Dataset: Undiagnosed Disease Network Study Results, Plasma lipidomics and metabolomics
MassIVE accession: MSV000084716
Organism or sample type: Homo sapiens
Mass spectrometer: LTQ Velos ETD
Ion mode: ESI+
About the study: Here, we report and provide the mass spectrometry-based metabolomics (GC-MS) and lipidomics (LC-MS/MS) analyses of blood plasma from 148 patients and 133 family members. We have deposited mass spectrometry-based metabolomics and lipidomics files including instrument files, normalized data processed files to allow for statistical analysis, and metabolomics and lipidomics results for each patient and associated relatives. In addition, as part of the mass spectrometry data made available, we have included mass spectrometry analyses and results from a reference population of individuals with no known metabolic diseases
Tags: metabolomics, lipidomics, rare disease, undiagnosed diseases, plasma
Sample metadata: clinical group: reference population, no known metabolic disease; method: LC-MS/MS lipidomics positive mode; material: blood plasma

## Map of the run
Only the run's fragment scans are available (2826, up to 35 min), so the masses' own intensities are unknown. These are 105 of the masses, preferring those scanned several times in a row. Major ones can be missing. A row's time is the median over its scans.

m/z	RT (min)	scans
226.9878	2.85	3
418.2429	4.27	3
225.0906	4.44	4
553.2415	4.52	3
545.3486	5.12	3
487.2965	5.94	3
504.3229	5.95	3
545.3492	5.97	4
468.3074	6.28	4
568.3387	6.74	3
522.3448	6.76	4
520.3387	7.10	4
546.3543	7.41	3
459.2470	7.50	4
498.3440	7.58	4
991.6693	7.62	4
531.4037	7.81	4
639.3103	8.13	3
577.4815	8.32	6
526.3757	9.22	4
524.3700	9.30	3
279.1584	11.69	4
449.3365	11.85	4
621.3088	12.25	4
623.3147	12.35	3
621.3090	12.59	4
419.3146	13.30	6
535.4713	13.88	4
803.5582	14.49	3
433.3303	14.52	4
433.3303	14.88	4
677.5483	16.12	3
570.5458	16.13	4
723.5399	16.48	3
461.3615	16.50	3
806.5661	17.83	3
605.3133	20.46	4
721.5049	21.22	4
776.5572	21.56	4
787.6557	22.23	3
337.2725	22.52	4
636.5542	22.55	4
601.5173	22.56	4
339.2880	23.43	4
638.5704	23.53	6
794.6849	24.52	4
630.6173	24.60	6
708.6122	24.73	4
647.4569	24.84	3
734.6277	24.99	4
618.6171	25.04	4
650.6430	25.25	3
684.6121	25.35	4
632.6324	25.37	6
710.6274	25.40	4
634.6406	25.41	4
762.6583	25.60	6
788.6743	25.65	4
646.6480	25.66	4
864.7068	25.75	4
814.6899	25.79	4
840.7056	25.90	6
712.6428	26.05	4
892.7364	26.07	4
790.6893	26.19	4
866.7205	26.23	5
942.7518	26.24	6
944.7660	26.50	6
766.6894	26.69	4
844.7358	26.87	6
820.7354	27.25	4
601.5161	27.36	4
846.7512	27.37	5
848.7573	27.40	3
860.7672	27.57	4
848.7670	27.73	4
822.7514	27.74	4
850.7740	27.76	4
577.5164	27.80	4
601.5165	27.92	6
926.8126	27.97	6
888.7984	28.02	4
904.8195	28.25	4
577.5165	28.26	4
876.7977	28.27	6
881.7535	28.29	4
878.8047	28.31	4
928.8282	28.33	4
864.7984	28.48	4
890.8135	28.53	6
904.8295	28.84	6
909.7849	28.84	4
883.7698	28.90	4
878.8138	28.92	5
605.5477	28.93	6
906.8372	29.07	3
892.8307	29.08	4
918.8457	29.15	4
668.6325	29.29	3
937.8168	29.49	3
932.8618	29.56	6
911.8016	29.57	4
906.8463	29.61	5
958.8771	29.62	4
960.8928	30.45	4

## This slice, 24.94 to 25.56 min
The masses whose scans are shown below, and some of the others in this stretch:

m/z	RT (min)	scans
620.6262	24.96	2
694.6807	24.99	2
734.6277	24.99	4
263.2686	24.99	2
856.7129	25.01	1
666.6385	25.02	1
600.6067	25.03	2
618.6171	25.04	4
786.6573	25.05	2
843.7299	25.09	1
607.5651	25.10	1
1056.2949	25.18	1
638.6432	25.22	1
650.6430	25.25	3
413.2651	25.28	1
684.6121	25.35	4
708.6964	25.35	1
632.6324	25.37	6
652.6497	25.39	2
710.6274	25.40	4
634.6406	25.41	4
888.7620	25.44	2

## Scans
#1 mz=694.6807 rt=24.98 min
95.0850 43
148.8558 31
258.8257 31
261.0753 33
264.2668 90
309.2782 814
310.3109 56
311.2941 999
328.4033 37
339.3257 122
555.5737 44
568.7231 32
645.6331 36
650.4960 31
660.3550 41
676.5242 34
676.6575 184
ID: Formula candidates: C43H88N3O3+ 0.43.

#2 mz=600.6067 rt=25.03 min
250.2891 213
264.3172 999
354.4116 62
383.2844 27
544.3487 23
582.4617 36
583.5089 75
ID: Tentative composition C41H78NO+. A better scan would help confirm this. Much of the strong signal is not assigned to this ion.

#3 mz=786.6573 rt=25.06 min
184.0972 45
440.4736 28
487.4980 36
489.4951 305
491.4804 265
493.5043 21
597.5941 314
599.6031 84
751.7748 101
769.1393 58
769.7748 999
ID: Composition C49H88NO6+; not identified further. A better scan would help confirm this. Much of the strong signal is not assigned to this ion.

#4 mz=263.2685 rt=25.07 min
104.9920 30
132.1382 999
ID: Tentative composition C14H35N2O2+. Estimated probability 0.74.
Peaks: 132.1382: C7H18NO+

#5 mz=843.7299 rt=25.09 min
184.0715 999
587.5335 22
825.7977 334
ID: sphingomyelin; SM 44:1;O2; C49H99N2O6P; [M+H]+. Sum composition; the individual chains are not resolved.

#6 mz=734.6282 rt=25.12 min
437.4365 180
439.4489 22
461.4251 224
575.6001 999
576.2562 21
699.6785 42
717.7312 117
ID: Composition C45H84NO6+; not identified further. Estimated probability 0.94. Likely class: Glycerolipids. A better scan would help confirm this.

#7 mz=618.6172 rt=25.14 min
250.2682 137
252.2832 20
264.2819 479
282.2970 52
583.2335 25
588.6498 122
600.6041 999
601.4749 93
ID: C41H80NO2+; most likely C41H81NO3 as [M+H-H2O]+. No structure assigned. Estimated probability 0.92. Likely class: Sphingolipids. A better scan would help confirm this.
Peaks: 600.6041: C41H78NO+ loss of H2O

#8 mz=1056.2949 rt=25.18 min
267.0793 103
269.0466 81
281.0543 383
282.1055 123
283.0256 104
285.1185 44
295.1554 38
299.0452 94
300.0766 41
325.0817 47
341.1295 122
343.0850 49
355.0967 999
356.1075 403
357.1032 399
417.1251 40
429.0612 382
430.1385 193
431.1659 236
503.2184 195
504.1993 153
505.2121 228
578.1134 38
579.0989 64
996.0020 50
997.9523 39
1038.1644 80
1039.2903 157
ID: Likely siloxane background ion. A better scan would help confirm this. Estimated probability 0.93.

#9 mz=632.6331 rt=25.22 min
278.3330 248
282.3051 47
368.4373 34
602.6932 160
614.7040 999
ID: Tentative composition C42H82NO2+. A better scan would help confirm this. Much of the strong signal is not assigned to this ion.

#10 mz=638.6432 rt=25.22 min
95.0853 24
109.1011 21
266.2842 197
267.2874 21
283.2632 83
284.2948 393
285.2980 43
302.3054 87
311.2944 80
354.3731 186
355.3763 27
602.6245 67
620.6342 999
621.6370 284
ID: Likely the lipid Cer 41:0;O2 (C41H83NO3, [M+H]+). Estimated probability 0.80.
Peaks: 266.2842: C18H36N+; 283.2632: C18H35O2+; 284.2948: C18H38NO+; 302.3054: C18H40NO2+; 311.2944: C20H39O2+; 354.3731: C23H48NO+; 602.6245: C41H80NO+ loss of 2 H2O; 620.6342: C41H82NO2+ loss of H2O

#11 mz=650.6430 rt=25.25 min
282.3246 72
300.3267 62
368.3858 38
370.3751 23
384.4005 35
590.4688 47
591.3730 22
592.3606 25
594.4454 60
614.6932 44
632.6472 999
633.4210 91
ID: Tentative composition C42H84NO3+. A better scan would help confirm this.

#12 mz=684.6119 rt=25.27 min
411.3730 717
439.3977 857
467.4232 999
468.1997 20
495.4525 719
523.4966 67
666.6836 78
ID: Composition C41H82NO6+; not identified further.

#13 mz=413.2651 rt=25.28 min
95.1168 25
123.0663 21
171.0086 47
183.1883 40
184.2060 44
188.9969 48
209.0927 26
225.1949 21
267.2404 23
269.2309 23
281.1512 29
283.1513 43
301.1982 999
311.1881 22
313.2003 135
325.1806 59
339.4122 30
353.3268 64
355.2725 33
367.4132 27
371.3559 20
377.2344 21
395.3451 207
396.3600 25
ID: Tentative composition C24H38NaO4+. A better scan would help confirm this.

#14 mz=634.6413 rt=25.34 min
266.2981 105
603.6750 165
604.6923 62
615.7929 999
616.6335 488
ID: Likely inorganic or metal-containing ion. Estimated probability 0.65.

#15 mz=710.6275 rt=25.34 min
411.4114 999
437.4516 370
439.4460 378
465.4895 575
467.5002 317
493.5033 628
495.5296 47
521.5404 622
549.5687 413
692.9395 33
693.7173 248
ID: Composition C43H84NO6+; not identified further. A better scan would help confirm this.

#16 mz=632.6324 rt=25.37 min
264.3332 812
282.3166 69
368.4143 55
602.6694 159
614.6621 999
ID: Composition C42H82NO2+; not identified further. A better scan would help confirm this. Much of the strong signal is not assigned to this ion.

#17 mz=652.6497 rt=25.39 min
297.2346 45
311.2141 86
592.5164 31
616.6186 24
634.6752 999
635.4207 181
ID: Tentative composition C42H84NO3+. What was isolated is the M+2 isotope of that ion.

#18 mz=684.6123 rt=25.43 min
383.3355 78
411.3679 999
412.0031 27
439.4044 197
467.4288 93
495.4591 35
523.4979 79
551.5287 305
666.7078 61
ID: Tentative composition C41H82NO6+.

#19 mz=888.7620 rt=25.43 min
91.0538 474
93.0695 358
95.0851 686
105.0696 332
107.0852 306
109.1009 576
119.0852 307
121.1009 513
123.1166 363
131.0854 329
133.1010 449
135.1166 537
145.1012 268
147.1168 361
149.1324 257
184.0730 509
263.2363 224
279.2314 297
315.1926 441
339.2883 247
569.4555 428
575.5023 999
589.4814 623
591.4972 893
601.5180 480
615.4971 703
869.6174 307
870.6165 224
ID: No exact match. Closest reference: TG 52:5 ([M+NH4]+ 870.7545), shifted by +18.0106 (+H2O). Ion formula C55H102NO7+. The scaffold is a hypothesis.
Peaks: 91.0538: C7H7+; 93.0695: C7H9+; 95.0851: C7H11+; 105.0696: C8H9+; 107.0852: C8H11+; 109.1009: C8H13+; 119.0852: C9H11+; 121.1009: C9H13+; 123.1166: C9H15+; 131.0854: C10H11+; 133.1010: C10H13+; 135.1166: C10H15+; 145.1012: C11H13+; 147.1168: C11H15+; 149.1324: C11H17+; 263.2363: C18H31O+; 279.2314: C18H31O2+; 339.2883: C21H39O3+; 575.5023: C37H67O4+; 589.4814: C37H65O5+; 591.4972: C37H67O5+; 601.5180: C39H69O4+; 615.4971: C39H67O5+

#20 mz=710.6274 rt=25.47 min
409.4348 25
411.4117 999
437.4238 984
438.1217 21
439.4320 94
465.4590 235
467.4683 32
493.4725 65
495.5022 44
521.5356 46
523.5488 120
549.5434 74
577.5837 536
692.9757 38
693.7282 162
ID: Composition C43H84NO6+; not identified further. A better scan would help confirm this.

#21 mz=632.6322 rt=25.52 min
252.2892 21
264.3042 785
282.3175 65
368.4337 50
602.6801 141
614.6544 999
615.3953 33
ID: Composition C42H82NO2+; not identified further. This ion alone may not settle the call. Much of the strong signal is not assigned to this ion.

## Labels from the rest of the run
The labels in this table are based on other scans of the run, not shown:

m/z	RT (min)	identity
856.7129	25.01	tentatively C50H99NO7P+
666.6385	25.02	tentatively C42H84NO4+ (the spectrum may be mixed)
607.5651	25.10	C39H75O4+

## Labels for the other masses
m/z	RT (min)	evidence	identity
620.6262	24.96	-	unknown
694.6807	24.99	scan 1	unknown
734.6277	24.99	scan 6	probably C45H84NO6+
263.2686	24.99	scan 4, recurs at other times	tentatively C14H35N2O2+ (perhaps background, or a peak's tail)
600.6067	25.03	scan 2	tentatively C41H78NO+ (the spectrum may be mixed)
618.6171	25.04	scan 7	probably C41H81NO3 [M+H-H2O]+
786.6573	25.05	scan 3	probably C49H88NO6+ (the spectrum may be mixed)
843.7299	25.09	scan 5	SM 44:1;O2, C49H99N2O6P [M+H]+
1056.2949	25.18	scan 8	probably a siloxane background ion
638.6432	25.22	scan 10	likely Cer 41:0;O2, C41H83NO3 [M+H]+
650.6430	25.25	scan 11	tentatively C42H84NO3+
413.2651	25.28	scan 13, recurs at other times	tentatively C24H38NaO4+ (perhaps background, or a peak's tail)
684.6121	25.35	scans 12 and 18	probably C41H82NO6+
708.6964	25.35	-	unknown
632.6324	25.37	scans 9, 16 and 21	tentatively C42H82NO2+ (the spectrum may be mixed)
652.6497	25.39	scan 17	perhaps an isotope peak of C42H84NO3+
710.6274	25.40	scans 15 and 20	probably C43H84NO6+
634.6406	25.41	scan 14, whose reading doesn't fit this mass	unknown
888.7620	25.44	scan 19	C55H102NO7+